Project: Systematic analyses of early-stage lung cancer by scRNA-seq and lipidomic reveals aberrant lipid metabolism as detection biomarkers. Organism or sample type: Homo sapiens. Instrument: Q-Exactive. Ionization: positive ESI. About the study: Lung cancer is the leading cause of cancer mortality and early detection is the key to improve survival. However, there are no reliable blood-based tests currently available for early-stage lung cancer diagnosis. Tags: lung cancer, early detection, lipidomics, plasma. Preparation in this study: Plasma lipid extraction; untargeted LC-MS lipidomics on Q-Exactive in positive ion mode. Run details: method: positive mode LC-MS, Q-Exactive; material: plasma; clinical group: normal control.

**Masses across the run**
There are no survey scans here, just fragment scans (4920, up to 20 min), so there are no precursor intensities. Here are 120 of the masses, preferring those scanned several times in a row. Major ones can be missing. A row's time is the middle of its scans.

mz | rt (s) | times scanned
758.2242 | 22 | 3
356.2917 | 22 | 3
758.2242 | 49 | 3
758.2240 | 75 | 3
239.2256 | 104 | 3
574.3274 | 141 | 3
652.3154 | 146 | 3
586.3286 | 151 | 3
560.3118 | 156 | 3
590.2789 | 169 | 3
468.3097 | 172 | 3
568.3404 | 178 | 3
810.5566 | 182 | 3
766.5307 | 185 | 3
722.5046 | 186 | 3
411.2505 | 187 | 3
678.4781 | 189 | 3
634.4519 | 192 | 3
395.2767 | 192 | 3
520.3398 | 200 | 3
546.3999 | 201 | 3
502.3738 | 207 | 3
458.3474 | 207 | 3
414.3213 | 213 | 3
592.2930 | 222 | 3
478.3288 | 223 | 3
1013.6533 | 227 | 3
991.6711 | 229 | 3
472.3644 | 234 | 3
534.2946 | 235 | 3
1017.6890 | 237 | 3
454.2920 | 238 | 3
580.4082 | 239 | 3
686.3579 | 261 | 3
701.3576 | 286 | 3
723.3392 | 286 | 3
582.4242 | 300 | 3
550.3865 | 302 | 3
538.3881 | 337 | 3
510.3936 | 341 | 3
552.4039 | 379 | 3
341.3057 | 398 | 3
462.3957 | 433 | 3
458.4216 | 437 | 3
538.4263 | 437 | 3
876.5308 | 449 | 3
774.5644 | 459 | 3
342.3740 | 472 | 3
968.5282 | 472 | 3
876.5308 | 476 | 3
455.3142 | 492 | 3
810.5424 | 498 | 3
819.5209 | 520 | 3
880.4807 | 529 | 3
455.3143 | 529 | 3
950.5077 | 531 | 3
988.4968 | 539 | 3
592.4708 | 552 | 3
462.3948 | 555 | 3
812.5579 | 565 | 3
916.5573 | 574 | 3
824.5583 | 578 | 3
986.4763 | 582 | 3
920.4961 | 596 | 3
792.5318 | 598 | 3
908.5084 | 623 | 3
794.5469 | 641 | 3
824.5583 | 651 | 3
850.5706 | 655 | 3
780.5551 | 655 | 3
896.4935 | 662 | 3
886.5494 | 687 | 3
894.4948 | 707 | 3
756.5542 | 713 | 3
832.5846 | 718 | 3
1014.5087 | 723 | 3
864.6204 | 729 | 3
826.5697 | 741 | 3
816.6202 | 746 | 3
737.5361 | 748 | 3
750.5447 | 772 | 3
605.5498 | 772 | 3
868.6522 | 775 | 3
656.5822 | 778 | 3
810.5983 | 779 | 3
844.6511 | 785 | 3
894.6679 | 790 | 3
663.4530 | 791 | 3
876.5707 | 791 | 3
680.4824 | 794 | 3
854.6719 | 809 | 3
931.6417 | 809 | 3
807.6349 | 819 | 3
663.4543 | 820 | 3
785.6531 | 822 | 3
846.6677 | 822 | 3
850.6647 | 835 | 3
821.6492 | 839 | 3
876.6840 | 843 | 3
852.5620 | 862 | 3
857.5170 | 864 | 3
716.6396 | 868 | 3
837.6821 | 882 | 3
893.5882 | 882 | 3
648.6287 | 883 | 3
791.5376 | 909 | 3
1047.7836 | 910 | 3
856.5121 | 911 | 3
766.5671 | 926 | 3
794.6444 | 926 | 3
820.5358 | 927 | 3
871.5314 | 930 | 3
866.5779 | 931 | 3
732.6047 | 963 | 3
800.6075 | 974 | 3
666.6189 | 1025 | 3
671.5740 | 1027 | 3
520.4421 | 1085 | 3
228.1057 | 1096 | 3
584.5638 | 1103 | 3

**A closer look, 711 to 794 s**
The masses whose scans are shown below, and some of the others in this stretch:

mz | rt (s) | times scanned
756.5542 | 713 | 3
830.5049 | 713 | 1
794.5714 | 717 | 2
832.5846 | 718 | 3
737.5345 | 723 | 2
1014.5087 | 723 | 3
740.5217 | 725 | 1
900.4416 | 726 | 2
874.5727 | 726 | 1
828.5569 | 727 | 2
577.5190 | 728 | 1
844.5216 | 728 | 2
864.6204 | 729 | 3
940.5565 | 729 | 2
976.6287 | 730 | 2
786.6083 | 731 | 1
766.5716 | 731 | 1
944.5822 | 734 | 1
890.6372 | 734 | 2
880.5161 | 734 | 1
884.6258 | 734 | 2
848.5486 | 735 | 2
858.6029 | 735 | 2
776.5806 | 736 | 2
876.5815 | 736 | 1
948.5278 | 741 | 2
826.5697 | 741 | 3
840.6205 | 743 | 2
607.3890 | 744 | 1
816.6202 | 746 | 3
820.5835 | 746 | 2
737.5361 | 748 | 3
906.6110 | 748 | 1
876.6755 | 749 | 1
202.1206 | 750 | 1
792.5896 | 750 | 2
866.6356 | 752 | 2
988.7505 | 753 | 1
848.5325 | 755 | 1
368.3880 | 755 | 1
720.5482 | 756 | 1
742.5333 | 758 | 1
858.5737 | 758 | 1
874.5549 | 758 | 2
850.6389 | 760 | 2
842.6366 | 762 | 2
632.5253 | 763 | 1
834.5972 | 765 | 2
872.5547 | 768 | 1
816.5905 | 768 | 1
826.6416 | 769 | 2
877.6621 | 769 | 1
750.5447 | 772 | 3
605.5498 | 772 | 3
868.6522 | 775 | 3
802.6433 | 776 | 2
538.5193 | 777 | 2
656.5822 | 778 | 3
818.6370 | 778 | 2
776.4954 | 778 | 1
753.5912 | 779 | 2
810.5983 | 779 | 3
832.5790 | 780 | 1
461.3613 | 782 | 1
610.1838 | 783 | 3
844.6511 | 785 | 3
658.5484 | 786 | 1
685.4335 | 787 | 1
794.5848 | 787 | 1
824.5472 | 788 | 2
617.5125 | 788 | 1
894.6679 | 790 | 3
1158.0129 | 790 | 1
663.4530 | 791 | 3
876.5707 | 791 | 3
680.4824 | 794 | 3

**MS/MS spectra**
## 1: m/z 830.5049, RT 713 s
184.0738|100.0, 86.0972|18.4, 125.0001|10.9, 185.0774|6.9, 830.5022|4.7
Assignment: Tentative composition C45H78KNO8P+.
Assigned peaks:
  86.0972 C5H12N+

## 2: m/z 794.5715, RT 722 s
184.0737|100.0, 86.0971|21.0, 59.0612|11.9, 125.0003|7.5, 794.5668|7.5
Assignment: The ion is C45H81NO8P+. Estimated probability 1.00. Class: Glycerophospholipids.
Assigned peaks:
  794.5668 C45H81NO8P+ (precursor)
  125.0003 C2H6O4P+
  86.0971 C5H12N+

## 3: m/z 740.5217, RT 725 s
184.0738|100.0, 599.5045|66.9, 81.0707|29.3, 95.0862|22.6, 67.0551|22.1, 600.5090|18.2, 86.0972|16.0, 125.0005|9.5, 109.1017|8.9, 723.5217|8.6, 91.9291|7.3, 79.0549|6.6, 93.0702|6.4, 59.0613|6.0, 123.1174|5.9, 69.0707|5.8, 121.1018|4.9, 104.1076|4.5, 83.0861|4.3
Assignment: The ion is C41H75NO8P+. Estimated probability 1.00. Class: Glycerophospholipids.
Assigned peaks:
  599.5045 C39H67O4+ (loss of C2H8NO4P)
  125.0005 C2H6O4P+
  123.1174 C9H15+
  121.1018 C9H13+
  109.1017 C8H13+
  104.1076 C5H14NO+
  95.0862 C7H11+
  93.0702 C7H9+
  86.0972 C5H12N+
  83.0861 C6H11+
  81.0707 C6H9+
  79.0549 C6H7+
  69.0707 C5H9+
  67.0551 C5H7+

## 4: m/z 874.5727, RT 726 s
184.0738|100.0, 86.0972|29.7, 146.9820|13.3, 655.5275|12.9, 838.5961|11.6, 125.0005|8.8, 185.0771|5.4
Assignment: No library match. Formula: undetermined. Neutral losses: HCl to 838.5961. Small ions: 86.0972 C5H12N+.

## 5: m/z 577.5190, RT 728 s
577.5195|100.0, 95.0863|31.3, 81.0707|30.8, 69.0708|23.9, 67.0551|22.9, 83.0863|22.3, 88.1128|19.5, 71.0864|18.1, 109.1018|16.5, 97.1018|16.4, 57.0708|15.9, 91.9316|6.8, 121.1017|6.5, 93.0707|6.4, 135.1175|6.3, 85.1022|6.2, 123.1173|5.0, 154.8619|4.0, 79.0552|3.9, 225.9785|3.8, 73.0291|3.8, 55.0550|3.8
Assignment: Tentative composition C37H69O4+.
Assigned peaks:
  577.5195 C37H69O4+ (precursor)
  135.1175 C10H15+
  123.1173 C9H15+
  121.1017 C9H13+
  109.1018 C8H13+
  97.1018 C7H13+
  95.0863 C7H11+
  93.0707 C7H9+
  85.1022 C6H13+
  83.0863 C6H11+
  81.0707 C6H9+
  79.0552 C6H7+
  73.0291 C3H5O2+
  71.0864 C5H11+
  69.0708 C5H9+
  67.0551 C5H7+
  57.0708 C4H9+
  55.0550 C4H7+

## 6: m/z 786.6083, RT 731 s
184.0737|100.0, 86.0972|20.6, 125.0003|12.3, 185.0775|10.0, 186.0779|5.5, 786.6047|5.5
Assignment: The ion is C44H85NO8P+. Estimated probability 1.00. Class: Glycerophospholipids.
Assigned peaks:
  786.6047 C44H85NO8P+ (precursor)
  125.0003 C2H6O4P+
  86.0972 C5H12N+

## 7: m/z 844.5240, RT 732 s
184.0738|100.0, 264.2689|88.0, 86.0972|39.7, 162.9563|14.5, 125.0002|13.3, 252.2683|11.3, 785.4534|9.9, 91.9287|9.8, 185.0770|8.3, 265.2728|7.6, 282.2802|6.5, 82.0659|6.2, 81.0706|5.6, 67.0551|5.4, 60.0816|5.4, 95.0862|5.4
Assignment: [M+K]+ of PC 38:6, C46H80NO8P. This ion alone may not settle the call. Estimated probability 0.90.
Assigned peaks:
  785.4534 C43H71KO8P+ (loss of C3H9N)
  282.2802 C18H36NO+
  264.2689 C18H34N+
  252.2683 C17H34N+
  162.9563 C2H5KO4P+
  95.0862 C7H11+
  86.0972 C5H12N+
  82.0659 C5H8N+
  81.0706 C6H9+
  67.0551 C5H7+
  60.0816 C3H10N+

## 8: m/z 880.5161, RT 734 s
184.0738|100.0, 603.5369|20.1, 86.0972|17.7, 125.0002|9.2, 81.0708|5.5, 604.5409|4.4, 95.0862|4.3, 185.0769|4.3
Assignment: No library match. Formula: undetermined. Small ions: 86.0972 C5H12N+, 81.0708 C6H9+.

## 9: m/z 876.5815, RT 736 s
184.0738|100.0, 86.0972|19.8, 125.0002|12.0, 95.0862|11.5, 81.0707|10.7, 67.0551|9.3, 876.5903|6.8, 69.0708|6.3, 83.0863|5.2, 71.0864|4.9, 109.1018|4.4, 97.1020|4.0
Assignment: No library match. Formula: undetermined. Small ions: 95.0862 C7H11+, 86.0972 C5H12N+, 83.0863 C6H11+, 81.0707 C6H9+, 69.0708 C5H9+, 67.0551 C5H7+.

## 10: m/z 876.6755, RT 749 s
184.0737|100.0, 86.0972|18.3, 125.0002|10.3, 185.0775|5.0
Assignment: Probably PC 40:1;O2, C48H94NO10P, as [M+H]+. Estimated probability 0.73.
Assigned peaks:
  125.0002 C2H6O4P+
  86.0972 C5H12N+

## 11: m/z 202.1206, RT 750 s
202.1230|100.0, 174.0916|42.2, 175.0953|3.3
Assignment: [M+H]+ of C13H15NO; best candidate, uncertain: 6-ethoxy-2,4-dimethylquinoline, CCOc1ccc2nc(C)cc(C)c2c1. Estimated probability 0.67. Class: Quinolines and derivatives.
Ranked candidates for C13H15NO [M+H]+:
  6-ethoxy-2,4-dimethylquinoline, CCOc1ccc2nc(C)cc(C)c2c1 (67%)
  other (33%)
Assigned peaks:
  202.1230 C13H16NO+ (precursor)
  174.0916 C11H12NO+ (loss of C2H4)

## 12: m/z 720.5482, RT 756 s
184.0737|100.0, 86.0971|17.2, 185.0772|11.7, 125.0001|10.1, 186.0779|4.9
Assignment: The ion is C39H79NO8P+. Estimated probability 1.00. Class: Glycerophospholipids.
Assigned peaks:
  125.0001 C2H6O4P+
  86.0971 C5H12N+

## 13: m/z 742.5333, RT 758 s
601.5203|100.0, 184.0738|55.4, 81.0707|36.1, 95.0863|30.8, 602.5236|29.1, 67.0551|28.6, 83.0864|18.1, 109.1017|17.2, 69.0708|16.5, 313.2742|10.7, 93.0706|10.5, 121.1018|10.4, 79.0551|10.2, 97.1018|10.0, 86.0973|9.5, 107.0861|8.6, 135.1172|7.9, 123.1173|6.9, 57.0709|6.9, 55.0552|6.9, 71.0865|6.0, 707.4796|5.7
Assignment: The ion is C39H78NNaO8P+. This ion alone may not settle the call. Estimated probability 0.96.
Assigned peaks:
  601.5203 C37H70NaO4+ (loss of C2H8NO4P)
  313.2742 C19H37O3+
  135.1172 C10H15+
  123.1173 C9H15+
  121.1018 C9H13+
  109.1017 C8H13+
  107.0861 C8H11+
  97.1018 C7H13+
  95.0863 C7H11+
  93.0706 C7H9+
  86.0973 C5H12N+
  83.0864 C6H11+
  81.0707 C6H9+
  79.0551 C6H7+
  71.0865 C5H11+
  69.0708 C5H9+
  67.0551 C5H7+
  57.0709 C4H9+
  55.0552 C4H7+

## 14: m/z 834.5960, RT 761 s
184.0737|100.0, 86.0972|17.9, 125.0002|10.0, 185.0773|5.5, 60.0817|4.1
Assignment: [M+H]+ of PC 40:6, C48H84NO8P. Estimated probability 0.98.
Assigned peaks:
  125.0002 C2H6O4P+
  86.0972 C5H12N+
  60.0817 C3H10N+

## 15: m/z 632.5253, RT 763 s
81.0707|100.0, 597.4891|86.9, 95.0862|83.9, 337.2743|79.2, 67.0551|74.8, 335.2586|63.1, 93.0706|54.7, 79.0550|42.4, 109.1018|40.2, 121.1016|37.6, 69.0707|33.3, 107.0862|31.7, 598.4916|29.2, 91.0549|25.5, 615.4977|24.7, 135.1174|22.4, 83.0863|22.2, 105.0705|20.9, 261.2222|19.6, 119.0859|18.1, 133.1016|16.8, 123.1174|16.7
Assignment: The ion is C39H70NO5+. Estimated probability 1.00. Class: Glycerolipids.
Assigned peaks:
  615.4977 C39H67O5+ (loss of NH3)
  597.4891 C39H65O4+ (loss of H2O + NH3)
  337.2743 C21H37O3+
  335.2586 C21H35O3+
  261.2222 C18H29O+
  135.1174 C10H15+
  133.1016 C10H13+
  123.1174 C9H15+
  121.1016 C9H13+
  119.0859 C9H11+
  109.1018 C8H13+
  107.0862 C8H11+
  105.0705 C8H9+
  95.0862 C7H11+
  93.0706 C7H9+
  91.0549 C7H7+
  83.0863 C6H11+
  81.0707 C6H9+
  79.0550 C6H7+
  69.0707 C5H9+
  67.0551 C5H7+

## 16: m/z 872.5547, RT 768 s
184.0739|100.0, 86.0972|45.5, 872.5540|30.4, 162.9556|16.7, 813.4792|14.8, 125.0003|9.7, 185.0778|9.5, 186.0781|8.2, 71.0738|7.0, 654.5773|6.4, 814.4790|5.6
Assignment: Appears at about the same time as scan 14, and together they fit one molecule, C48H84NO8P, as [M+H]+ there and [M+K]+ here. [M+K]+ of PC 40:6, C48H84NO8P. This ion alone may not settle the call. Estimated probability 0.91.
Assigned peaks:
  872.5540 C48H84KNO8P+ (precursor)
  814.4790 C44H74KNO8P+ (loss of C4H10)
  162.9556 C2H5KO4P+
  86.0972 C5H12N+

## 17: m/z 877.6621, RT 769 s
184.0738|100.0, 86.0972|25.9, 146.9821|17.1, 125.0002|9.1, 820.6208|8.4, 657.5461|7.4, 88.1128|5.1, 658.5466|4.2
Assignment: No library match. Formula: undetermined. Small ions: 88.1128 C5H14N+, 86.0972 C5H12N+.

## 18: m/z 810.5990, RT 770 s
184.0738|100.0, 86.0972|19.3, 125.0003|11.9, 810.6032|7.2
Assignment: Fragments are those of a phosphatidylcholine. Mass fits PC 38:4, C46H84NO8P, as [M+H]+.
Assigned peaks:
  810.6032 C46H85NO8P+ (precursor)
  125.0003 C2H6O4P+
  86.0972 C5H12N+

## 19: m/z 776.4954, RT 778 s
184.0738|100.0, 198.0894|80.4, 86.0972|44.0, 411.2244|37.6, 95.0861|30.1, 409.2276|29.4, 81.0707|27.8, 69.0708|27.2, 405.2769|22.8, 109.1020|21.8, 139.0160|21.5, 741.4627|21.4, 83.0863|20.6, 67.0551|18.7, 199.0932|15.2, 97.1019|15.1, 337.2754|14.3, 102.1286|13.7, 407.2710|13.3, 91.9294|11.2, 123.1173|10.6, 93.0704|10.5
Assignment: Tentative composition C42H76KNO7P+.
Assigned peaks:
  741.4627 C42H71KO6P+ (loss of H2O + NH3)
  337.2754 C21H37O3+
  123.1173 C9H15+
  109.1020 C8H13+
  102.1286 C6H16N+
  97.1019 C7H13+
  95.0861 C7H11+
  93.0704 C7H9+
  86.0972 C5H12N+
  83.0863 C6H11+
  81.0707 C6H9+
  69.0708 C5H9+
  67.0551 C5H7+

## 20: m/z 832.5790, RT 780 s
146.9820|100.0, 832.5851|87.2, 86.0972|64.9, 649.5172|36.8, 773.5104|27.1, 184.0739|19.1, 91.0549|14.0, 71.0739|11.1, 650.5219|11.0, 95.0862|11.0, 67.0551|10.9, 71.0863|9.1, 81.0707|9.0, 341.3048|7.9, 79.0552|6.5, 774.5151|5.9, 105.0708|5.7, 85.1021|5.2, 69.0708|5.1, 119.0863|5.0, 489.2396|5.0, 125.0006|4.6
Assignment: Comes out with scan 18, and together they fit one molecule, C46H84NO8P, as [M+H]+ there and [M+Na]+ here. So this ion is probably C46H84NNaO8P+.
Assigned peaks:
  832.5851 C46H84NNaO8P+ (precursor)
  773.5104 C43H75NaO8P+ (loss of C3H9N)
  489.2396 C25H39NaO6P+
  341.3048 C21H41O3+
  146.9820 C2H5NaO4P+
  119.0863 C9H11+
  105.0708 C8H9+
  95.0862 C7H11+
  91.0549 C7H7+
  86.0972 C5H12N+
  85.1021 C6H13+
  81.0707 C6H9+
  79.0552 C6H7+
  71.0863 C5H11+
  69.0708 C5H9+
  67.0551 C5H7+

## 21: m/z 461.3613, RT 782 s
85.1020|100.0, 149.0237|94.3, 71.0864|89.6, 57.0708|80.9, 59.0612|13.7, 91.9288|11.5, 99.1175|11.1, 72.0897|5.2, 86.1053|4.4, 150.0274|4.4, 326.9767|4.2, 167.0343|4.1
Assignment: [M+H]+ of C29H48O4; a weak lead is CC(C)CCCCCCCCOC(=O)c1ccccc1C(=O)OCCCCCCCC(C)C or something close to it. Estimated probability 0.51. Class: Benzene and substituted derivatives.
Ranked candidates for C29H48O4 [M+H]+:
  CC(C)CCCCCCCCOC(=O)c1ccccc1C(=O)OCCCCCCCC(C)C (11%)
  1-O-decyl 2-O-undecyl benzene-1,2-dicarboxylate, CCCCCCCCCCCOC(=O)c1ccccc1C(=O)OCCCCCCCCCC (8%)
  CC(C)CCCCCCCCCCOC(=O)c1ccccc1C(=O)OCCCCCC(C)C (5%)
  1-O-decyl 2-O-(9-methyldecyl) benzene-1,2-dicarboxylate, CCCCCCCCCCOC(=O)c1ccccc1C(=O)OCCCCCCCCC(C)C (4%)
  2-O-(8-methylnonyl) 1-O-undecyl benzene-1,2-dicarboxylate, CCCCCCCCCCCOC(=O)c1ccccc1C(=O)OCCCCCCCC(C)C (3%)
  other (69%)
Assigned peaks:
  167.0343 C8H7O4+
  149.0237 C8H5O3+
  99.1175 C7H15+
  85.1020 C6H13+
  71.0864 C5H11+
  57.0708 C4H9+

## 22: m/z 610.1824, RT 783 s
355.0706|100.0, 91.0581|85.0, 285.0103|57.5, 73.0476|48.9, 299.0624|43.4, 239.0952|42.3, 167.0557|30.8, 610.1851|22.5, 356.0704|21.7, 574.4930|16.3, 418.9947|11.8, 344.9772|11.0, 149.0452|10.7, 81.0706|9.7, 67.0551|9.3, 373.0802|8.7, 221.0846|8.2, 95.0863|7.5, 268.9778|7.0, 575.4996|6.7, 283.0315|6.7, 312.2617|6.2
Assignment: Reads as siloxane background ion. Estimated probability 0.95.

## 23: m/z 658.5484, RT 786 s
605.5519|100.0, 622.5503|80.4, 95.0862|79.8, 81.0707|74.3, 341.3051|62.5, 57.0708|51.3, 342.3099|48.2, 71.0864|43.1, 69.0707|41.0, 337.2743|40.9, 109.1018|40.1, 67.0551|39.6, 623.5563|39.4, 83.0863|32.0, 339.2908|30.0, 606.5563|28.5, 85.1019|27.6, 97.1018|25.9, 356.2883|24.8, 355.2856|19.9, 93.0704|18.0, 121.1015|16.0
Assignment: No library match. Formula: undetermined. Small ions: 97.1018 C7H13+, 95.0862 C7H11+, 93.0704 C7H9+, 85.1019 C6H13+, 83.0863 C6H11+, 81.0707 C6H9+, 71.0864 C5H11+, 69.0707 C5H9+, 67.0551 C5H7+, 57.0708 C4H9+.

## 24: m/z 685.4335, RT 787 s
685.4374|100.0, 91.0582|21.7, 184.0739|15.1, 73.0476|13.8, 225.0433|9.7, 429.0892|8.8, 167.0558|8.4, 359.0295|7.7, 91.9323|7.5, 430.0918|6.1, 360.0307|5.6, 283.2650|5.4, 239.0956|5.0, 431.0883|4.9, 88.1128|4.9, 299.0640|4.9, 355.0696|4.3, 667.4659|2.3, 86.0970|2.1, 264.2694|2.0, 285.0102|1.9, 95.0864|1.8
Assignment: Reads as siloxane background ion. Estimated probability 0.95.

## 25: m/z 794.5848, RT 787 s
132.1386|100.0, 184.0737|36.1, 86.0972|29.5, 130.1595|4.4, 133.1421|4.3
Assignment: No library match. Formula: undetermined. Small ions: 132.1386 C7H18NO+, 86.0972 C5H12N+.

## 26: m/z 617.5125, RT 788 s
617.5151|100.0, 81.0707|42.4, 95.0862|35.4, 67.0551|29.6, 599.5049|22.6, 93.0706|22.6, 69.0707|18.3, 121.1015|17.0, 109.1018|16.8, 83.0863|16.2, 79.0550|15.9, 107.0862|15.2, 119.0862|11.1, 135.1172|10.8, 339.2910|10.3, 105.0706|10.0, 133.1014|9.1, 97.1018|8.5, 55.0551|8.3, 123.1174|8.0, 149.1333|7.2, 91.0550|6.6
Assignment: Tentative composition C39H69O5+. Estimated probability 0.70.
Assigned peaks:
  617.5151 C39H69O5+ (precursor)
  599.5049 C39H67O4+ (loss of H2O)
  339.2910 C21H39O3+
  149.1333 C11H17+
  135.1172 C10H15+
  133.1014 C10H13+
  123.1174 C9H15+
  121.1015 C9H13+
  119.0862 C9H11+
  109.1018 C8H13+
  107.0862 C8H11+
  105.0706 C8H9+
  97.1018 C7H13+
  95.0862 C7H11+
  93.0706 C7H9+
  91.0550 C7H7+
  83.0863 C6H11+
  81.0707 C6H9+
  79.0550 C6H7+
  69.0707 C5H9+
  67.0551 C5H7+
  55.0551 C4H7+

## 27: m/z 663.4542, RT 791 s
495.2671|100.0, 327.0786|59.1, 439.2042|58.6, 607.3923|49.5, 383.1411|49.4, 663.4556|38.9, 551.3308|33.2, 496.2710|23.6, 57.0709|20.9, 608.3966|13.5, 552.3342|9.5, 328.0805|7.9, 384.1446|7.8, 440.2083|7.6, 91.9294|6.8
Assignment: Level 2: Tris(2,4-di-tert-butylphenyl)phosphate | C42H63O4P | [M+H]+ | CC(C)(C)c1ccc(OP(=O)(Oc2ccc(C(C)(C)C)cc2C(C)(C)C)Oc2ccc(C(C)(C)C)cc2C(C)(C)C)c(C(C)(C)C)c1.
Assigned peaks:
  663.4556 C42H64O4P+ (precursor)
  607.3923 C38H56O4P+ (loss of C4H8)
  551.3308 C34H48O4P+ (loss of C8H16)
  495.2671 C30H40O4P+ (loss of C12H24)
  439.2042 C26H32O4P+
  383.1411 C22H24O4P+
  327.0786 C18H16O4P+

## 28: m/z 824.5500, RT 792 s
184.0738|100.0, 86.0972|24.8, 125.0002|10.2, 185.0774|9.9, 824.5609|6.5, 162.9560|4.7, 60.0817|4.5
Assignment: Tentative composition C45H79NO10P+.
Assigned peaks:
  125.0002 C2H6O4P+
  86.0972 C5H12N+
  60.0817 C3H10N+

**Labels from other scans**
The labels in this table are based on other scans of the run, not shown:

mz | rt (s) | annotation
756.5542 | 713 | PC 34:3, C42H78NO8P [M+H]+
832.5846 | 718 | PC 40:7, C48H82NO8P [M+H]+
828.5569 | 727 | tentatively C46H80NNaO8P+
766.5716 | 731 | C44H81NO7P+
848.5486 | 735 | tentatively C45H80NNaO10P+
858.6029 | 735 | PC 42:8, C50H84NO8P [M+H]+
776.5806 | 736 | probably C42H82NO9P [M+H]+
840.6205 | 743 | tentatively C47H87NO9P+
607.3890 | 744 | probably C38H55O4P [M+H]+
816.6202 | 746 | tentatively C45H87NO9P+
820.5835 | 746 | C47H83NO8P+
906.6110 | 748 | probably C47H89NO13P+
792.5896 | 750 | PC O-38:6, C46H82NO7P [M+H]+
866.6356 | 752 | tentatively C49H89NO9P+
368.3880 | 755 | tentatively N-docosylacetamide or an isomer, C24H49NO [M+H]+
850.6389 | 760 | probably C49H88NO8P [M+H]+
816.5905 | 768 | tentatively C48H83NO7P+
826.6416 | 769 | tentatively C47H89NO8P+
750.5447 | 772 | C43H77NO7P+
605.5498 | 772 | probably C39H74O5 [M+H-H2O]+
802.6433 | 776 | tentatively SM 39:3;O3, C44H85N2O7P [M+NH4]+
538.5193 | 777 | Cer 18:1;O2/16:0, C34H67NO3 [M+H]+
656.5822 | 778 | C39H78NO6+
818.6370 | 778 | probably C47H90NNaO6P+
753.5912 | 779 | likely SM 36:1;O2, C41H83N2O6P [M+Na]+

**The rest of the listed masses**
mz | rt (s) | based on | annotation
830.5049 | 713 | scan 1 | tentatively C45H78KNO8P+
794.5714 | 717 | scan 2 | C45H81NO8P+
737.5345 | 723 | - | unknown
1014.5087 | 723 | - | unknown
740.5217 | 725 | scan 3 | C41H75NO8P+
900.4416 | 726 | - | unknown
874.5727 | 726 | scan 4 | unknown
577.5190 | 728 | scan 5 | tentatively C37H69O4+
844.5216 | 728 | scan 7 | likely PC 38:6, C46H80NO8P [M+K]+
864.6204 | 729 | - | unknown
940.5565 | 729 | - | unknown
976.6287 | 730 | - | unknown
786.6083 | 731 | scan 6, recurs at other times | C44H85NO8P+ (perhaps background, or a peak's tail)
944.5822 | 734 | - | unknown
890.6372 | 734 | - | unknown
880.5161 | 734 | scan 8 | unknown
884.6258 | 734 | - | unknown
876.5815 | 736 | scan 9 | unknown
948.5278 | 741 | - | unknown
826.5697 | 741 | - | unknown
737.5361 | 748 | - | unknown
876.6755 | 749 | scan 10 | likely PC 40:1;O2, C48H94NO10P [M+H]+
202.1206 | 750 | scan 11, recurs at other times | tentatively 6-ethoxy-2,4-dimethylquinoline, C13H15NO [M+H]+ (perhaps background, or a peak's tail)
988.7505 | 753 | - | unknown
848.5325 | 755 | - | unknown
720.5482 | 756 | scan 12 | C39H79NO8P+
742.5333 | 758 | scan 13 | probably C39H78NNaO8P+
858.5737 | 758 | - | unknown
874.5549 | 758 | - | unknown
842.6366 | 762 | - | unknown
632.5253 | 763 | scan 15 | C39H70NO5+
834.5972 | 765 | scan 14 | PC 40:6, C48H84NO8P [M+H]+
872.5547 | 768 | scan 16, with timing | probably [M+K]+ of the molecule that gives 834.5972 (PC 40:6)
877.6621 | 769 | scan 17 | unknown
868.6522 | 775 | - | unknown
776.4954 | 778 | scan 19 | tentatively C42H76KNO7P+
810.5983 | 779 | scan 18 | PC 38:4, C46H84NO8P [M+H]+
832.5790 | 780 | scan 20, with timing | probably [M+Na]+ of the molecule that gives 810.5983 (PC 38:4)
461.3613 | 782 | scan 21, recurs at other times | tentatively CC(C)CCCCCCCCOC(=O)c1ccccc1C(=O)OCCCCCCCC(C)C or an isomer, C29H48O4 [M+H]+, usually a lab contaminant (perhaps background, or a peak's tail)
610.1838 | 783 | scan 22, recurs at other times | probably a siloxane background ion (perhaps background, or a peak's tail)
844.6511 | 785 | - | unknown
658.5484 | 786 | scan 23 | unknown
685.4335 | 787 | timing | probably [M+Na]+ of the molecule that gives 663.4530 (putatively Tris(2,4-di-tert-butylphenyl)phosphate), usually a lab contaminant
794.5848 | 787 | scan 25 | unknown
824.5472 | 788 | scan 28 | tentatively C45H79NO10P+
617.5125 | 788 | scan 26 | tentatively C39H69O5+
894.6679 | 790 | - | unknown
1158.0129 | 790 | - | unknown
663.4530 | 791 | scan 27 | putatively Tris(2,4-di-tert-butylphenyl)phosphate, C42H63O4P [M+H]+, usually a lab contaminant
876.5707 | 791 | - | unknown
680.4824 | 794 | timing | probably [M+NH4]+ of the molecule that gives 663.4530 (putatively Tris(2,4-di-tert-butylphenyl)phosphate), usually a lab contaminant

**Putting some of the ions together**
- At 765 s, 2 masses probably come from one molecule, PC 40:6 (C48H84NO8P): 834.5972 [M+H]+ and 872.5547 [M+K]+.
- At 779 s, 2 masses probably come from one molecule, PC 38:4 (C46H84NO8P): 810.5983 [M+H]+ and 832.5790 [M+Na]+.
- At 791 s, 3 masses probably come from one molecule, putatively Tris(2,4-di-tert-butylphenyl)phosphate (C42H63O4P), usually a lab contaminant: 663.4530 [M+H]+, 685.4335 [M+Na]+ and 680.4824 [M+NH4]+.